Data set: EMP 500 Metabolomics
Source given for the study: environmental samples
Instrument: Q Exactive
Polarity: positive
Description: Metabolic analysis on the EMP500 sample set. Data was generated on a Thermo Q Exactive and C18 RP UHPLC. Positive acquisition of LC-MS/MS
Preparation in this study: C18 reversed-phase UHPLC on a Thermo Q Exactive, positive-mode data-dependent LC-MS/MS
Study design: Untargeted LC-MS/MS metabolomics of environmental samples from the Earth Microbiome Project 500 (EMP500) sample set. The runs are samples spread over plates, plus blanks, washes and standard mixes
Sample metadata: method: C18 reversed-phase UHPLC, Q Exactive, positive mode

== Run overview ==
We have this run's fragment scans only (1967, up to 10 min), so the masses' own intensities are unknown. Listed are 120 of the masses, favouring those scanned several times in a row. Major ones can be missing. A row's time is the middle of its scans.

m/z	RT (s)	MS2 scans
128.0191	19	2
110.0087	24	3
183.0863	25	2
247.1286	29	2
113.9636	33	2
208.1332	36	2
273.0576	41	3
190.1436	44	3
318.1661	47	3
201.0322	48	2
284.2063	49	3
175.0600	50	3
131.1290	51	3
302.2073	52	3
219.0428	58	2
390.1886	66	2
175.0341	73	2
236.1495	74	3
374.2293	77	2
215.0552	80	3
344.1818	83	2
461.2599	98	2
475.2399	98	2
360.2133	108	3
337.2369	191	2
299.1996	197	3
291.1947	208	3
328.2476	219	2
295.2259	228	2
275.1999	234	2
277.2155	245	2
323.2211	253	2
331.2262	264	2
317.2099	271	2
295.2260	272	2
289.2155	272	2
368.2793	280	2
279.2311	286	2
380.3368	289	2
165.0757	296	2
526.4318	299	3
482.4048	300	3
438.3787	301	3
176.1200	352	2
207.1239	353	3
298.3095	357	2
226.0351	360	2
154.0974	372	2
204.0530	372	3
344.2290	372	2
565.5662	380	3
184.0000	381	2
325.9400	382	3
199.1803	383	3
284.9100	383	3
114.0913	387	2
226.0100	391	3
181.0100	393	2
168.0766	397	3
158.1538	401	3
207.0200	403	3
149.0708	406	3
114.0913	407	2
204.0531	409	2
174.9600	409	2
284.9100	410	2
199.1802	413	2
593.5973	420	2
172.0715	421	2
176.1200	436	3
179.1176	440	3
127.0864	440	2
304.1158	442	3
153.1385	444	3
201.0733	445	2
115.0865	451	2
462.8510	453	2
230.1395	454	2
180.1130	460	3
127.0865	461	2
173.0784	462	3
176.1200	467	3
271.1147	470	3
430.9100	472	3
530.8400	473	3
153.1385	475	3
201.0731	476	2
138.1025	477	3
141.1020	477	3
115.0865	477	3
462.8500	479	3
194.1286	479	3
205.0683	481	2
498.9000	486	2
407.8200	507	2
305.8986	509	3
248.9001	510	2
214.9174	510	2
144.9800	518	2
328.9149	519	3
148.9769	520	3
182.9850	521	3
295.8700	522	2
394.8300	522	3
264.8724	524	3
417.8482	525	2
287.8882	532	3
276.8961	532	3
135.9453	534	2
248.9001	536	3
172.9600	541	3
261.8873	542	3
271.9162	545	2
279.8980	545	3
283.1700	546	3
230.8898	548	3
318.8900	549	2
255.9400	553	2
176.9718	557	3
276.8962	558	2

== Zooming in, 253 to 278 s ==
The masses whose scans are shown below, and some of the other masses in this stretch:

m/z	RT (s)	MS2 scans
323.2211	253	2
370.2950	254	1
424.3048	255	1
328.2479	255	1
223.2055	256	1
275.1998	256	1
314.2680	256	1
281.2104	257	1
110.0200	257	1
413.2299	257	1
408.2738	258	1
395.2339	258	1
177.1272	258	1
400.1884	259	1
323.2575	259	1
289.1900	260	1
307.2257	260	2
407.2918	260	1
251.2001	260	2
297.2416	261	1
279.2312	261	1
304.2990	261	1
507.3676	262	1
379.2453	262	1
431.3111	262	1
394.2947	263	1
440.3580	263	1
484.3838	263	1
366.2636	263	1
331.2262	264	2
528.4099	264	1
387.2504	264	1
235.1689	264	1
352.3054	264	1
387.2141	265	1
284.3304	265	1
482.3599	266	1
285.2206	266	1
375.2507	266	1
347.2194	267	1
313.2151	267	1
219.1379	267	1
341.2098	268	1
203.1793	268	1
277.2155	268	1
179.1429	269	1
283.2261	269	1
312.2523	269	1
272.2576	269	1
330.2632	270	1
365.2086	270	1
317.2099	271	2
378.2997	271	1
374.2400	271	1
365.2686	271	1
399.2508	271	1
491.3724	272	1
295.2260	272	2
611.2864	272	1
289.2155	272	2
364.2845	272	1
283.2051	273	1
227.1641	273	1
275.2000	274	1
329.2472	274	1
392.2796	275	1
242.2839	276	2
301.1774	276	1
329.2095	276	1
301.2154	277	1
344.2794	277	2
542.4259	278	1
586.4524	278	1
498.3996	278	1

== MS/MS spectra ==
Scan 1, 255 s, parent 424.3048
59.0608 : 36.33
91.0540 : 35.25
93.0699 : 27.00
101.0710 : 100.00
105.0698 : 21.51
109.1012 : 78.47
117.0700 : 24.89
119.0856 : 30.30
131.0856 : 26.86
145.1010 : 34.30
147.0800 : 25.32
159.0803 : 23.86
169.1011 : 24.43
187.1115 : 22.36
Ion C24H42NO5+, likely [M+NH4]+ of C24H38O5; structure open.
Peak assignments: 91.0540 C7H7+ | 93.0699 C7H9+ | 105.0698 C8H9+ | 109.1012 C8H13+ | 117.0700 C9H9+ | 119.0856 C9H11+ | 131.0856 C10H11+ | 145.1010 C11H13+ | 147.0800 C10H11O+ | 159.0803 C11H11O+ | 169.1011 C13H13+ | 187.1115 C13H15O+

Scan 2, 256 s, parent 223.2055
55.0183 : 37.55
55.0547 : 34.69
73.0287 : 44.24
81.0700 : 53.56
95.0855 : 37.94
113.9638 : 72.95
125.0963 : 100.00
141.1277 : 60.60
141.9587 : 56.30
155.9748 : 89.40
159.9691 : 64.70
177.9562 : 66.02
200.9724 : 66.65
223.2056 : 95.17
Ion C15H27O+, likely [M+H]+ of C15H26O; structure open.
Peak assignments: 55.0183 C3H3O+ (C12H24 lost) | 55.0547 C4H7+ (C11H20O lost) | 81.0700 C6H9+ (C9H18O lost) | 95.0855 C7H11+ (C8H16O lost) | 125.0963 C8H13O+ (C7H14 lost) | 141.1277 C9H17O+ (C6H10 lost) | 223.2056 precursor

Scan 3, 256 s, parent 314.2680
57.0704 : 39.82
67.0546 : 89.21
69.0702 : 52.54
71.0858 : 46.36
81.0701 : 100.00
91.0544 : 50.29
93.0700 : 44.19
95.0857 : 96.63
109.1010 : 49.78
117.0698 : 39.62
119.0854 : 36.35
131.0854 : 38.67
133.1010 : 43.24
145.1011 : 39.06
A weak lead: FA 18:2;O, C18H32O3, [M+NH4]+.
Peak assignments: 57.0704 C4H9+ | 67.0546 C5H7+ | 69.0702 C5H9+ | 71.0858 C5H11+ | 81.0701 C6H9+ | 91.0544 C7H7+ | 93.0700 C7H9+ | 95.0857 C7H11+ | 109.1010 C8H13+ | 117.0698 C9H9+ | 119.0854 C9H11+ | 131.0854 C10H11+ | 133.1010 C10H13+ | 145.1011 C11H13+

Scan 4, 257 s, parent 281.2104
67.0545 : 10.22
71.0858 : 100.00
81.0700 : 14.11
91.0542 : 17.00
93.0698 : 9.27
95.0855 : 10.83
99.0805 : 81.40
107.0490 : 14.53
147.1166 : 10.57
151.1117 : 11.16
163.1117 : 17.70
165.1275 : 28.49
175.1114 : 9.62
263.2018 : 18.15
A weak lead: FA 17:3;O, C17H28O3, [M+H]+.
Peak assignments: 67.0545 C5H7+ | 71.0858 C5H11+ | 81.0700 C6H9+ | 91.0542 C7H7+ (C10H22O3 lost) | 93.0698 C7H9+ (C10H20O3 lost) | 95.0855 C7H11+ (C10H18O3 lost) | 99.0805 C6H11O+ (C11H18O2 lost) | 107.0490 C7H7O+ (C10H22O2 lost) | 147.1166 C11H15+ (C6H14O3 lost) | 151.1117 C10H15O+ (C7H14O2 lost) | 163.1117 C11H15O+ (C6H14O2 lost) | 165.1275 C11H17O+ (C6H12O2 lost) | 263.2018 C17H27O2+ (H2O lost)

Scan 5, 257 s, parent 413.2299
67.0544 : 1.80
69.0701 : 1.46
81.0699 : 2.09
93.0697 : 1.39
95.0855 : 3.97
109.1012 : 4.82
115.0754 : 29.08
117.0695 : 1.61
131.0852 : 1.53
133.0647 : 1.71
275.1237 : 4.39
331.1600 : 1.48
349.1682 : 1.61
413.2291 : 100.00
Tentative composition C23H34NaO5+.
Peak assignments: 67.0544 C5H7+ | 69.0701 C5H9+ | 81.0699 C6H9+ | 93.0697 C7H9+ | 95.0855 C7H11+ | 109.1012 C8H13+ | 115.0754 C6H11O2+ | 117.0695 C9H9+ | 131.0852 C10H11+ | 133.0647 C9H9O+ | 413.2291 precursor

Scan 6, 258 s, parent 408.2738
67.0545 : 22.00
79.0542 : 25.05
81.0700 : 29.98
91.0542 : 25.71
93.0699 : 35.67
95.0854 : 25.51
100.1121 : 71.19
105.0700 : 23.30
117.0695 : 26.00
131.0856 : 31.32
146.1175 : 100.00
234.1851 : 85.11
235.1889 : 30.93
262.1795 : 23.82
Tentative composition C23H38NO5+.
Peak assignments: 67.0545 C5H7+ | 79.0542 C6H7+ | 81.0700 C6H9+ | 91.0542 C7H7+ | 93.0699 C7H9+ | 95.0854 C7H11+ | 105.0700 C8H9+ | 117.0695 C9H9+ | 131.0856 C10H11+ | 234.1851 C15H24NO+ (C8H14O4 lost) | 262.1795 C16H24NO2+ (C7H14O3 lost)

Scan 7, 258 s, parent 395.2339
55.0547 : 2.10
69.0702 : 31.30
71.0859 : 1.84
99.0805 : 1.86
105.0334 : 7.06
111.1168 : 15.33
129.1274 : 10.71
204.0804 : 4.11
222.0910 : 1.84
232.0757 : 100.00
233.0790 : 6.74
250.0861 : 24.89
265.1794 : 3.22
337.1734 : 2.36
Composition C24H31N2O3+; not identified further. Some main peaks are unassigned, so the spectrum may be mixed.

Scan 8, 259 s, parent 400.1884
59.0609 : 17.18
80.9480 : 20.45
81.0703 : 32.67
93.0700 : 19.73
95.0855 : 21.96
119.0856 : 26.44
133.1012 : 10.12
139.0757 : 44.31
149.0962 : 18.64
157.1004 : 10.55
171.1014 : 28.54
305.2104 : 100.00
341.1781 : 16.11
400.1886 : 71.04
Composition C24H27NNaO3+; not identified further. Likely class: Benzene and substituted derivatives. Another ion of the same compound would help confirm this.
Peak assignments: 81.0703 C6H9+ | 93.0700 C7H9+ | 95.0855 C7H11+ | 119.0856 C9H11+ | 133.1012 C10H13+ | 139.0757 C8H11O2+ | 149.0962 C10H13O+ | 157.1004 C12H13+ | 171.1014 C9H15O3+ | 341.1781 C24H23NO+• | 400.1886 precursor

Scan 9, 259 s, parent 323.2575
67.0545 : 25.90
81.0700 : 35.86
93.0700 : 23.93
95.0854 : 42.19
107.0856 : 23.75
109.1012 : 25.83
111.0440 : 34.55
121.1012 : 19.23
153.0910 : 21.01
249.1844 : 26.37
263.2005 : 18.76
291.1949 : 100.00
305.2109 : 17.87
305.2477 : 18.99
Composition C20H35O3+; not identified further.
Peak assignments: 67.0545 C5H7+ | 81.0700 C6H9+ | 93.0700 C7H9+ | 95.0854 C7H11+ | 107.0856 C8H11+ | 109.1012 C8H13+ | 111.0440 C6H7O2+ | 121.1012 C9H13+ | 153.0910 C9H13O2+ (C11H22O lost) | 249.1844 C16H25O2+ (C4H10O lost) | 263.2005 C17H27O2+ (C3H8O lost) | 305.2477 C20H33O2+ (H2O lost)

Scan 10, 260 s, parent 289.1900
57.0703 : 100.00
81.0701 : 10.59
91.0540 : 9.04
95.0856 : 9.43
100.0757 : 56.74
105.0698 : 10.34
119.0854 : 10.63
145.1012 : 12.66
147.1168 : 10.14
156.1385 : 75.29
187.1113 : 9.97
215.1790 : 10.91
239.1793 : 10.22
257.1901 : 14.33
By mass alone: 156.1385 C9H18NO+, 147.1168 C11H15+, 145.1012 C11H13+, 119.0854 C9H11+, 105.0698 C8H9+, 100.0757 C5H10NO+, 95.0856 C7H11+, 91.0540 C7H7+, 81.0701 C6H9+, 57.0703 C4H9+. Formula candidates: C17H25N2O2+, score 0.26.

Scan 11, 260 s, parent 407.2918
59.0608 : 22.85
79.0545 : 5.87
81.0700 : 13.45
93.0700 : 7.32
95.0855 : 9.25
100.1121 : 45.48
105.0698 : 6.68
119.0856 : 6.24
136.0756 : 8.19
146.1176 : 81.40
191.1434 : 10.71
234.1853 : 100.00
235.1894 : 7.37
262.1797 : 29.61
By mass alone: 146.1176 C7H16NO2+, 119.0856 C9H11+, 105.0698 C8H9+, 100.1121 C6H14N+, 95.0855 C7H11+, 93.0700 C7H9+, 81.0700 C6H9+, 79.0545 C6H7+, 59.0608 C2H7N2+. Formula candidates: C23H39N2O4+, score 0.16.

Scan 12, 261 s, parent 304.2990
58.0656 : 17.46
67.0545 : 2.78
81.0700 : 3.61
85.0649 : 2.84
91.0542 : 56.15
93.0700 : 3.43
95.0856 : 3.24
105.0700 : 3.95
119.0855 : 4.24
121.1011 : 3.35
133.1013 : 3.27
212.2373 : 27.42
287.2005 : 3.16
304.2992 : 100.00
Tentatively Benzododecinium, CCCCCCCCCCCC[N+](C)(C)Cc1ccccc1 or a related isomer (C21H38N, [M]+). Likely class: Benzene and substituted derivatives.
Peak assignments: 58.0656 C3H8N+ | 67.0545 C5H7+ | 81.0700 C6H9+ | 91.0542 C7H7+ | 93.0700 C7H9+ | 95.0856 C7H11+ | 105.0700 C8H9+ (C13H29N lost) | 119.0855 C9H11+ (C12H27N lost) | 121.1011 C9H13+ (C12H25N lost) | 133.1013 C10H13+ (C11H25N lost) | 212.2373 C14H30N+ (C7H8 lost) | 304.2992 precursor

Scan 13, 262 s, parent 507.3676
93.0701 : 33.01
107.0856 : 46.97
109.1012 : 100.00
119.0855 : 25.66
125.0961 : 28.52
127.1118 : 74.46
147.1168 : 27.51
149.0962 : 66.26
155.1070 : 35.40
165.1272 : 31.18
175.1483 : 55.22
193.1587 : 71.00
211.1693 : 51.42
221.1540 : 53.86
Composition C30H51O6+; not identified further. Likely class: Prenol lipids.
Peak assignments: 93.0701 C7H9+ | 107.0856 C8H11+ | 109.1012 C8H13+ | 119.0855 C9H11+ | 125.0961 C8H13O+ | 127.1118 C8H15O+ | 147.1168 C11H15+ | 149.0962 C10H13O+ | 155.1070 C9H15O2+ | 165.1272 C11H17O+ | 175.1483 C13H19+ | 193.1587 C13H21O+ | 211.1693 C13H23O2+ | 221.1540 C14H21O2+

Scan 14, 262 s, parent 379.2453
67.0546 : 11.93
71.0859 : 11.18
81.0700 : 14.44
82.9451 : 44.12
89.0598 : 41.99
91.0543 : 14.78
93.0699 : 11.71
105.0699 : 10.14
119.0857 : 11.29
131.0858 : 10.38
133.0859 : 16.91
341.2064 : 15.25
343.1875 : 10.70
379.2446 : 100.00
Ion C20H36NaO5+, likely [M+Na]+ of C20H36O5; structure open. This scan alone may not settle the call.
Peak assignments: 67.0546 C5H7+ | 71.0859 C5H11+ | 81.0700 C6H9+ | 91.0543 C7H7+ | 93.0699 C7H9+ | 105.0699 C8H9+ | 119.0857 C9H11+ | 131.0858 C10H11+ | 379.2446 precursor

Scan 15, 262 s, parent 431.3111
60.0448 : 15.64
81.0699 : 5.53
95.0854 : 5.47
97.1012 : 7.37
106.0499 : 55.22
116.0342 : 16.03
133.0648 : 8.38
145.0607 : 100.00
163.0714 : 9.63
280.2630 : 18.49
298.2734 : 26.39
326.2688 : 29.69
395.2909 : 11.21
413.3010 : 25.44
Ion C22H43N2O6+, likely [M+H]+ of C22H42N2O6; structure open. Likely class: Carboxylic acids and derivatives.
Peak assignments: 60.0448 C2H6NO+ | 81.0699 C6H9+ | 95.0854 C7H11+ | 97.1012 C7H13+ | 106.0499 C3H8NO3+ | 116.0342 C4H6NO3+ | 133.0648 C9H9O+ | 145.0607 C5H9N2O3+ | 163.0714 C5H11N2O4+ | 280.2630 C18H34NO+ (C4H9NO5 lost) | 298.2734 C18H36NO2+ (C4H7NO4 lost) | 326.2688 C19H36NO3+ (C3H7NO3 lost) | 395.2909 C22H39N2O4+ (2 H2O lost) | 413.3010 C22H41N2O5+ (H2O lost)

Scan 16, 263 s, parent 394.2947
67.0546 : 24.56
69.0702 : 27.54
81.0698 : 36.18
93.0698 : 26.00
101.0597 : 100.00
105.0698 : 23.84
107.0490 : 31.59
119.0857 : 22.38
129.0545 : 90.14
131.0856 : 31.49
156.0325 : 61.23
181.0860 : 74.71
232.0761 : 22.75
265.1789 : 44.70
Tentative composition C23H40NO4+.
Peak assignments: 67.0546 C5H7+ | 69.0702 C5H9+ | 81.0698 C6H9+ | 93.0698 C7H9+ | 101.0597 C5H9O2+ | 105.0698 C8H9+ | 107.0490 C7H7O+ | 119.0857 C9H11+ | 129.0545 C6H9O3+ | 131.0856 C10H11+ | 181.0860 C10H13O3+ | 265.1789 C16H25O3+ (C7H15NO lost)

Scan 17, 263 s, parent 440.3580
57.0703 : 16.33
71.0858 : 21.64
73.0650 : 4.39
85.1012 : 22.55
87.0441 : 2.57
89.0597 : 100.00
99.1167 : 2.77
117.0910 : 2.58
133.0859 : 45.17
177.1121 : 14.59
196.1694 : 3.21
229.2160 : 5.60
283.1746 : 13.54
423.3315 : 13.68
Tentatively CCCCCCCCCCOCCOCCOCCOCCOCCOCCO or a related isomer (C22H46O7, [M+NH4]+). Likely class: Organooxygen compounds.
Peak assignments: 57.0703 C4H9+ | 71.0858 C5H11+ | 73.0650 C4H9O+ | 85.1012 C6H13+ | 89.0597 C4H9O2+ | 133.0859 C6H13O3+ | 177.1121 C8H17O4+ | 229.2160 C14H29O2+ | 283.1746 C12H27O7+ (C10H23N lost) | 423.3315 C22H47O7+ (NH3 lost)

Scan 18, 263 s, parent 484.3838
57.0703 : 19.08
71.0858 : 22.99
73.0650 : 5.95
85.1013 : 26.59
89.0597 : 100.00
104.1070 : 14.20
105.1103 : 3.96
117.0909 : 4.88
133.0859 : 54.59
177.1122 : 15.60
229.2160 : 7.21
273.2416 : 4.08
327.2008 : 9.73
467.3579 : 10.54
Tentatively CCCCCCCCCCOCCOCCOCCOCCOCCOCCOCCO or a related isomer (C24H50O8, [M+NH4]+). Likely class: Organooxygen compounds.
Peak assignments: 57.0703 C4H9+ | 71.0858 C5H11+ | 73.0650 C4H9O+ | 85.1013 C6H13+ | 89.0597 C4H9O2+ | 117.0909 C6H13O2+ | 133.0859 C6H13O3+ | 177.1122 C8H17O4+ | 229.2160 C14H29O2+ | 327.2008 C14H31O8+ (C10H23N lost) | 467.3579 C24H51O8+ (NH3 lost)

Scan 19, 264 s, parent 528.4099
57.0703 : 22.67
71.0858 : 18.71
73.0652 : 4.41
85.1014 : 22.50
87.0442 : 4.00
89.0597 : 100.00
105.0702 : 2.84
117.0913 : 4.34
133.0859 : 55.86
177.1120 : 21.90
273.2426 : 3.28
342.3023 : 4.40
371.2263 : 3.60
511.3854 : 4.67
[M+NH4]+ of C26H54O9; probably CCCCCCCCCCOCCOCCOCCOCCOCCOCCOCCOCCO or a near isomer. Likely class: Organooxygen compounds.
Peak assignments: 57.0703 C4H9+ | 71.0858 C5H11+ | 73.0652 C4H9O+ | 85.1014 C6H13+ | 89.0597 C4H9O2+ | 117.0913 C6H13O2+ | 133.0859 C6H13O3+ | 177.1120 C8H17O4+ | 511.3854 C26H55O9+ (NH3 lost)

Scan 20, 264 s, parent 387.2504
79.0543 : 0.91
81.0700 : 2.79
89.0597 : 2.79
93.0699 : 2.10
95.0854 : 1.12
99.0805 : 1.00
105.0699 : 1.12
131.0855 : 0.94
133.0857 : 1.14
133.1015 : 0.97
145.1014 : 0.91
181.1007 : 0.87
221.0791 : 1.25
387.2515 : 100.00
Tentative composition C24H35O4+. This scan alone may not settle the call.
Peak assignments: 79.0543 C6H7+ | 81.0700 C6H9+ | 93.0699 C7H9+ | 95.0854 C7H11+ | 99.0805 C6H11O+ | 105.0699 C8H9+ | 131.0855 C10H11+ | 133.1015 C10H13+ | 145.1014 C11H13+ | 181.1007 C14H13+ | 387.2515 precursor

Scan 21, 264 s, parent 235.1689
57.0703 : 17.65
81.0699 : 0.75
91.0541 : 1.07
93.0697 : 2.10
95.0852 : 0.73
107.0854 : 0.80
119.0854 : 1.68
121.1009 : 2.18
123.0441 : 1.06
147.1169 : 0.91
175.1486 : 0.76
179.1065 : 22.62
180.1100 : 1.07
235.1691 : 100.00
[M+H]+ of C15H22O2, probably 3,5-Ditert-butyl-4-hydroxybenzaldehyde, CC(C)(C)c1cc(C=O)cc(C(C)(C)C)c1O.
Chance of each structure for C15H22O2 [M+H]+: 0.86 3,5-Ditert-butyl-4-hydroxybenzaldehyde, CC(C)(C)c1cc(C=O)cc(C(C)(C)C)c1O | 0.06 3,5-Di-tert-butylsalicylaldehyde, CC(C)(C)c1cc(C=O)c(O)c(C(C)(C)C)c1 | 0.08 other
Peak assignments: 57.0703 C4H9+ (C11H14O2 lost) | 91.0541 C7H7+ benzyl/tropylium | 93.0697 C7H9+ (C8H14O2 lost) | 119.0854 C9H11+ (C6H12O2 lost) | 121.1009 C9H13+ (C6H10O2 lost) | 123.0441 C7H7O2+ (C8H16 lost) | 147.1169 C11H15+ (C4H8O2 lost) | 179.1065 C11H15O2+ (C4H8 lost) | 235.1691 precursor

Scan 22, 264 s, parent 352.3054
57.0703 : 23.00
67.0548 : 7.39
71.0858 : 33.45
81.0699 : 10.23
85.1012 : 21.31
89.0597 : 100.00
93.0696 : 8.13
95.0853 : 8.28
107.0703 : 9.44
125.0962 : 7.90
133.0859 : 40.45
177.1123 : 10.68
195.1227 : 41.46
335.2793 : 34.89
Ion C18H42NO5+, likely [M+NH4]+ of C18H38O5; structure open. Likely class: Organooxygen compounds.
Chance of each structure for C18H38O5 [M+NH4]+: 0.44 2-[2-[2-(2-decoxyethoxy)ethoxy]ethoxy]ethanol, CCCCCCCCCCOCCOCCOCCOCCO | 0.04 2-[2-[2-[2-(8-methylnonoxy)ethoxy]ethoxy]ethoxy]ethanol, CC(C)CCCCCCCOCCOCCOCCOCCO | 0.52 other
Peak assignments: 57.0703 C4H9+ | 67.0548 C5H7+ | 71.0858 C5H11+ | 81.0699 C6H9+ | 85.1012 C6H13+ | 93.0696 C7H9+ | 95.0853 C7H11+ | 107.0703 C4H11O3+ | 125.0962 C8H13O+ | 195.1227 C8H19O5+ (C10H23N lost) | 335.2793 C18H39O5+ (NH3 lost)

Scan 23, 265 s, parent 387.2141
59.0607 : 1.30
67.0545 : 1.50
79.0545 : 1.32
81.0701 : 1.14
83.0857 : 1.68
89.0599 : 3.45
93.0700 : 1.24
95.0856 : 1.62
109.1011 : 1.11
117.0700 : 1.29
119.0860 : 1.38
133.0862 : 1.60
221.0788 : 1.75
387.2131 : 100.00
Tentative composition C21H32NaO5+.
Peak assignments: 67.0545 C5H7+ | 79.0545 C6H7+ | 81.0701 C6H9+ | 83.0857 C6H11+ | 93.0700 C7H9+ | 95.0856 C7H11+ | 109.1011 C8H13+ | 117.0700 C9H9+ | 119.0860 C9H11+ | 221.0788 C10H14NaO4+ (C11H18O lost) | 387.2131 precursor

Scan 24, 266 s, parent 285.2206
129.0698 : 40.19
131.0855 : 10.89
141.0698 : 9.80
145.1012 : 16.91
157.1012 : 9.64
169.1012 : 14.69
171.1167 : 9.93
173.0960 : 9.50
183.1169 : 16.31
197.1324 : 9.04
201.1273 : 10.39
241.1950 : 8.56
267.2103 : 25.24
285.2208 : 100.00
Composition C20H29O+; not identified further.
Peak assignments: 129.0698 C10H9+ (C10H20O lost) | 131.0855 C10H11+ (C10H18O lost) | 141.0698 C11H9+ (C9H20O lost) | 145.1012 C11H13+ (C9H16O lost) | 157.1012 C12H13+ (C8H16O lost) | 169.1012 C13H13+ (C7H16O lost) | 171.1167 C13H15+ (C7H14O lost) | 173.0960 C12H13O+ (C8H16 lost) | 183.1169 C14H15+ (C6H14O lost) | 197.1324 C15H17+ (C5H12O lost) | 201.1273 C14H17O+ (C6H12 lost) | 241.1950 C18H25+ (C2H4O lost) | 267.2103 C20H27+ (H2O lost) | 285.2208 precursor

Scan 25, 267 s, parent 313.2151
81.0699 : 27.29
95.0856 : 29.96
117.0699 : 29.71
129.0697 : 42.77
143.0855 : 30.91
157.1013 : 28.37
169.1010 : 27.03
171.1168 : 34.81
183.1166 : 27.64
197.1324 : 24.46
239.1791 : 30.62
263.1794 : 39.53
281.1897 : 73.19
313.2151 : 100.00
Composition C21H29O2+; not identified further.
Peak assignments: 81.0699 C6H9+ | 95.0856 C7H11+ | 117.0699 C9H9+ (C12H20O2 lost) | 129.0697 C10H9+ (C11H20O2 lost) | 143.0855 C11H11+ (C10H18O2 lost) | 157.1013 C12H13+ (C9H16O2 lost) | 169.1010 C13H13+ (C8H16O2 lost) | 171.1168 C13H15+ (C8H14O2 lost) | 183.1166 C14H15+ (C7H14O2 lost) | 197.1324 C15H17+ (C6H12O2 lost) | 239.1791 C18H23+ (C3H6O2 lost) | 263.1794 C20H23+ | 281.1897 C20H25O+ (CH4O lost) | 313.2151 precursor

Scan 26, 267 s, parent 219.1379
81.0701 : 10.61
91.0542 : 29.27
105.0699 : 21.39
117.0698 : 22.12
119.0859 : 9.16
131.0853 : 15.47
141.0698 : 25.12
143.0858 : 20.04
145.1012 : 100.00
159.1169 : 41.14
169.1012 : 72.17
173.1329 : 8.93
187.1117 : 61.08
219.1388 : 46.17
Composition C14H19O2+; not identified further.
Peak assignments: 81.0701 C6H9+ (C8H10O2 lost) | 91.0542 C7H7+ (C7H12O2 lost) | 105.0699 C8H9+ (C6H10O2 lost) | 117.0698 C9H9+ (C5H10O2 lost) | 119.0859 C9H11+ (C5H8O2 lost) | 131.0853 C10H11+ (C4H8O2 lost) | 141.0698 C11H9+ | 143.0858 C11H11+ (C3H8O2 lost) | 145.1012 C11H13+ (C3H6O2 lost) | 159.1169 C12H15+ (C2H4O2 lost) | 169.1012 C13H13+ | 173.1329 C13H17+ (CH2O2 lost) | 187.1117 C13H15O+ (CH4O lost) | 219.1388 precursor

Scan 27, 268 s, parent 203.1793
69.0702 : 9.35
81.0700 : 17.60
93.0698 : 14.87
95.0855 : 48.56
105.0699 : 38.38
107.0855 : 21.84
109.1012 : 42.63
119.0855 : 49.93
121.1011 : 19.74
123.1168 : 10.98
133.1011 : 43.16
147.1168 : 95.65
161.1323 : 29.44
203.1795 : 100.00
Composition C15H23+; not identified further.
Peak assignments: 69.0702 C5H9+ (C10H14 lost) | 81.0700 C6H9+ (C9H14 lost) | 93.0698 C7H9+ (C8H14 lost) | 95.0855 C7H11+ (C8H12 lost) | 105.0699 C8H9+ (C7H14 lost) | 107.0855 C8H11+ (C7H12 lost) | 109.1012 C8H13+ (C7H10 lost) | 119.0855 C9H11+ (C6H12 lost) | 121.1011 C9H13+ (C6H10 lost) | 123.1168 C9H15+ (C6H8 lost) | 133.1011 C10H13+ (C5H10 lost) | 147.1168 C11H15+ (C4H8 lost) | 161.1323 C12H17+ (C3H6 lost) | 203.1795 precursor

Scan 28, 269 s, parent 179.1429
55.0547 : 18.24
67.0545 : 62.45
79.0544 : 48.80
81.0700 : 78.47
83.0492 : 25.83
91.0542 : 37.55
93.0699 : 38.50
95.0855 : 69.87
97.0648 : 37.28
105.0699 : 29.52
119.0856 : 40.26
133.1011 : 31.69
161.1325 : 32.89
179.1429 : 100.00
Composition C12H19O+; not identified further.
Peak assignments: 55.0547 C4H7+ (C8H12O lost) | 67.0545 C5H7+ (C7H12O lost) | 79.0544 C6H7+ (C6H12O lost) | 81.0700 C6H9+ (C6H10O lost) | 83.0492 C5H7O+ (C7H12 lost) | 91.0542 C7H7+ (C5H12O lost) | 93.0699 C7H9+ (C5H10O lost) | 95.0855 C7H11+ (C5H8O lost) | 97.0648 C6H9O+ (C6H10 lost) | 105.0699 C8H9+ (C4H10O lost) | 119.0856 C9H11+ (C3H8O lost) | 133.1011 C10H13+ (C2H6O lost) | 161.1325 C12H17+ (H2O lost) | 179.1429 precursor

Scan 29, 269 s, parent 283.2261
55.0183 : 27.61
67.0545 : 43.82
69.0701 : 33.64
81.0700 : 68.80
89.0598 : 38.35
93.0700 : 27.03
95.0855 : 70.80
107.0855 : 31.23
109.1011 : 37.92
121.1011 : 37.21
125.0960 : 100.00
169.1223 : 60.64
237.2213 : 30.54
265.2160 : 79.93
Composition C17H31O3+; not identified further.
Peak assignments: 55.0183 C3H3O+ | 67.0545 C5H7+ | 69.0701 C5H9+ | 81.0700 C6H9+ | 93.0700 C7H9+ (C10H22O3 lost) | 95.0855 C7H11+ (C10H20O3 lost) | 107.0855 C8H11+ (C9H20O3 lost) | 109.1011 C8H13+ (C9H18O3 lost) | 121.1011 C9H13+ (C8H18O3 lost) | 125.0960 C8H13O+ (C9H18O2 lost) | 169.1223 C10H17O2+ (C7H14O lost) | 237.2213 C16H29O+ (CH2O2 lost) | 265.2160 C17H29O2+ (H2O lost)

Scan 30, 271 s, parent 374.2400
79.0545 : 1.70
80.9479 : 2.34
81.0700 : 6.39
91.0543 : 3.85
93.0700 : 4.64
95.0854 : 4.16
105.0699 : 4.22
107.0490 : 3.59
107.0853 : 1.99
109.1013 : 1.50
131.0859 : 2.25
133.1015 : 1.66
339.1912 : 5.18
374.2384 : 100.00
By mass alone: 133.1015 C10H13+, 131.0859 C10H11+, 109.1013 C8H13+, 107.0853 C8H11+, 105.0699 C8H9+, 95.0854 C7H11+, 93.0700 C7H9+, 91.0543 C7H7+, 81.0700 C6H9+, 79.0545 C6H7+.

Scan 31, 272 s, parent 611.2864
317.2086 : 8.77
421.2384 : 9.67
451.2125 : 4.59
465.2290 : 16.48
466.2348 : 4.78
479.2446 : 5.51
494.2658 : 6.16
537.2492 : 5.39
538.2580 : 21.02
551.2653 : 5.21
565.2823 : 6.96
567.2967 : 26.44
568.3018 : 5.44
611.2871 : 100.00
Ion C35H39N4O6+, likely [M+H]+ of C35H38N4O6; structure open. Likely class: Tetrapyrroles and derivatives.
Peak assignments: 317.2086 C15H29N2O5+ | 465.2290 C29H29N4O2+ (C6H10O4 lost) | 479.2446 C30H31N4O2+ (C5H8O4 lost) | 537.2492 C32H33N4O4+ (C3H6O2 lost) | 538.2580 C34H36NO5+ (CH3N3O lost) | 551.2653 C33H35N4O4+ (C2H4O2 lost) | 565.2823 C34H37N4O4+ (CH2O2 lost) | 567.2967 C34H39N4O4+ (CO2 lost) | 611.2871 precursor

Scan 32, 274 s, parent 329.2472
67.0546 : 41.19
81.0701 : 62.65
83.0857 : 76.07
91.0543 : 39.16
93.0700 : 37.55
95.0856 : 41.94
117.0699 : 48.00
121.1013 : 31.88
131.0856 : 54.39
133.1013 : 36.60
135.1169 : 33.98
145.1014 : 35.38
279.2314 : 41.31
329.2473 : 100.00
Composition C22H33O2+; not identified further.
Peak assignments: 67.0546 C5H7+ | 81.0701 C6H9+ | 83.0857 C6H11+ | 91.0543 C7H7+ | 93.0700 C7H9+ | 95.0856 C7H11+ | 117.0699 C9H9+ | 121.1013 C9H13+ | 131.0856 C10H11+ (C12H22O2 lost) | 133.1013 C10H13+ (C12H20O2 lost) | 135.1169 C10H15+ (C12H18O2 lost) | 145.1014 C11H13+ (C11H20O2 lost) | 279.2314 C18H31O2+ (C4H2 lost) | 329.2473 precursor

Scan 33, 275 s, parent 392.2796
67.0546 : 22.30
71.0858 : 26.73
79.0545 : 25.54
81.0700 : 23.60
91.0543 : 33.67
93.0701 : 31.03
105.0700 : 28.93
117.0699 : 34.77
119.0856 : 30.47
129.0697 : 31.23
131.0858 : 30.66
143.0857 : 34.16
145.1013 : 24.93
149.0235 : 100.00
Ion C23H38NO4+, likely [M+NH4]+ of C23H34O4; structure open.
Peak assignments: 67.0546 C5H7+ | 71.0858 C5H11+ | 79.0545 C6H7+ | 81.0700 C6H9+ | 91.0543 C7H7+ | 93.0701 C7H9+ | 105.0700 C8H9+ | 117.0699 C9H9+ | 119.0856 C9H11+ | 129.0697 C10H9+ | 131.0858 C10H11+ | 143.0857 C11H11+ | 145.1013 C11H13+ | 149.0235 C8H5O3+

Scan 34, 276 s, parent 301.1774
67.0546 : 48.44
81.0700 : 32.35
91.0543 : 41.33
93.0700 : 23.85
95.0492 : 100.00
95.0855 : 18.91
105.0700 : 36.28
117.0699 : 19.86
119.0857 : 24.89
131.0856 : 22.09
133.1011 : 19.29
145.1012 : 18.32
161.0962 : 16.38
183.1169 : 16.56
Tentative composition C17H26NaO3+.
Peak assignments: 67.0546 C5H7+ | 81.0700 C6H9+ | 91.0543 C7H7+ | 93.0700 C7H9+ | 95.0492 C6H7O+ | 95.0855 C7H11+ | 105.0700 C8H9+ (C9H17NaO3 lost) | 117.0699 C9H9+ (C8H17NaO3 lost) | 119.0857 C9H11+ (C8H15NaO3 lost) | 131.0856 C10H11+ (C7H15NaO3 lost) | 133.1011 C10H13+ (C7H13NaO3 lost) | 145.1012 C11H13+ (C6H13NaO3 lost) | 161.0962 C11H13O+ (C6H13NaO2 lost) | 183.1169 C14H15+

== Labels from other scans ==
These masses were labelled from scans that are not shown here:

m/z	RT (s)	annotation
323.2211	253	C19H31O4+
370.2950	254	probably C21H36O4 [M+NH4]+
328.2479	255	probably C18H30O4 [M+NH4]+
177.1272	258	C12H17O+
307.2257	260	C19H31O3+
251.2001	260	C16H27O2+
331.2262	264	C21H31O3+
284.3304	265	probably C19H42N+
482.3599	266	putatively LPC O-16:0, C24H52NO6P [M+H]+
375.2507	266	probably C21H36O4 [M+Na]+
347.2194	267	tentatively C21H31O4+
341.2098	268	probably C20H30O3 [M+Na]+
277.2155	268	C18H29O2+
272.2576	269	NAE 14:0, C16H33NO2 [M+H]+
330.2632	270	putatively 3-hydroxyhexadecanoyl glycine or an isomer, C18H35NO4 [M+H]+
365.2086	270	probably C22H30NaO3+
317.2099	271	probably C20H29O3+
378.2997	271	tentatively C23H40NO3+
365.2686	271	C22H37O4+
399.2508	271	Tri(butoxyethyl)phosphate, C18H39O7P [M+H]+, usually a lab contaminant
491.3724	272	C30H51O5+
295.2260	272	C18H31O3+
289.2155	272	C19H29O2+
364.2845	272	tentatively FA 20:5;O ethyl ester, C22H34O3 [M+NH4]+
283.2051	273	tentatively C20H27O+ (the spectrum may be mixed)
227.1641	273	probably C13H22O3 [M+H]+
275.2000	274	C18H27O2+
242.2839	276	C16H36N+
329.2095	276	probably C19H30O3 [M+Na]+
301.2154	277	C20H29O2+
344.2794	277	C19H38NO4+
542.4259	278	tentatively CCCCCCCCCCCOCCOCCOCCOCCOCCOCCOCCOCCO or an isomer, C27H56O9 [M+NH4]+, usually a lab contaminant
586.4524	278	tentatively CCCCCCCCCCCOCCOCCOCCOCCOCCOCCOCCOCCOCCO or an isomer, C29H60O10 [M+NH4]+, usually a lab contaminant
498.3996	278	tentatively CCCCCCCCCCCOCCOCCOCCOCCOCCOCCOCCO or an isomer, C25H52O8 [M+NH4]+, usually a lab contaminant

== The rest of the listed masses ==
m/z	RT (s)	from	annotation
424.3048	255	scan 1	probably C24H38O5 [M+NH4]+
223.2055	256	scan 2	probably C15H26O [M+H]+
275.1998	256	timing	probably [M+H-2H2O]+ of the molecule that gives 328.2479 (C18H30O4)
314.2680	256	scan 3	tentatively FA 18:2;O, C18H32O3 [M+NH4]+
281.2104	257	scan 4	tentatively FA 17:3;O, C17H28O3 [M+H]+
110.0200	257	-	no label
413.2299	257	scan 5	tentatively C23H34NaO5+
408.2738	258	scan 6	tentatively C23H38NO5+
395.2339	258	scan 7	probably C24H31N2O3+ (the spectrum may be mixed)
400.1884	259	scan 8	probably C24H27NNaO3+
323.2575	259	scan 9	C20H35O3+
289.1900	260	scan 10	no label
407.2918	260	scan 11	no label
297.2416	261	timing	probably [M+H]+ of the molecule that gives 314.2680 (tentatively FA 18:2;O)
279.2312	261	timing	probably [M+H-H2O]+ of the molecule that gives 314.2680 (tentatively FA 18:2;O)
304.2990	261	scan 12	tentatively Benzododecinium or an isomer, C21H38N [M]+, usually a lab contaminant
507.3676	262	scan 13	C30H51O6+
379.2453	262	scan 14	probably C20H36O5 [M+Na]+
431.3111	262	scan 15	probably C22H42N2O6 [M+H]+
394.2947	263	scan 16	tentatively C23H40NO4+
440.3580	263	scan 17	tentatively CCCCCCCCCCOCCOCCOCCOCCOCCOCCO or an isomer, C22H46O7 [M+NH4]+, usually a lab contaminant
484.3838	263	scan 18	tentatively CCCCCCCCCCOCCOCCOCCOCCOCCOCCOCCO or an isomer, C24H50O8 [M+NH4]+, usually a lab contaminant
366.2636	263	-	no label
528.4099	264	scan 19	likely CCCCCCCCCCOCCOCCOCCOCCOCCOCCOCCOCCO or an isomer, C26H54O9 [M+NH4]+, usually a lab contaminant
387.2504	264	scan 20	tentatively C24H35O4+
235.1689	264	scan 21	likely 3,5-Ditert-butyl-4-hydroxybenzaldehyde, C15H22O2 [M+H]+, usually a lab contaminant
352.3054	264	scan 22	probably C18H38O5 [M+NH4]+
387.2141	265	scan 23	tentatively C21H32NaO5+
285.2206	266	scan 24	C20H29O+
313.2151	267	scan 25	C21H29O2+
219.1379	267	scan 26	C14H19O2+
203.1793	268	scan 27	C15H23+
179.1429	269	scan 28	C12H19O+
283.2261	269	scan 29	C17H31O3+
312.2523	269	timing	probably [M+H-H2O]+ of the molecule that gives 330.2632 (putatively 3-hydroxyhexadecanoyl glycine or an isomer)
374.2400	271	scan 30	no label
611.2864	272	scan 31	probably C35H38N4O6 [M+H]+
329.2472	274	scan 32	C22H33O2+
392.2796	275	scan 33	probably C23H34O4 [M+NH4]+
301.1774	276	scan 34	tentatively C17H26NaO3+

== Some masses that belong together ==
- At 255 s, 2 masses probably come from one molecule, C18H30O4: 328.2479 [M+NH4]+ and 275.1998 [M+H-2H2O]+.
- At 256 s, 3 masses probably come from one molecule, tentatively FA 18:2;O (C18H32O3): 314.2680 [M+NH4]+, 297.2416 [M+H]+ and 279.2312 [M+H-H2O]+.
- At 270 s, 2 masses probably come from one molecule, putatively 3-hydroxyhexadecanoyl glycine or an isomer (C18H35NO4): 330.2632 [M+H]+ and 312.2523 [M+H-H2O]+.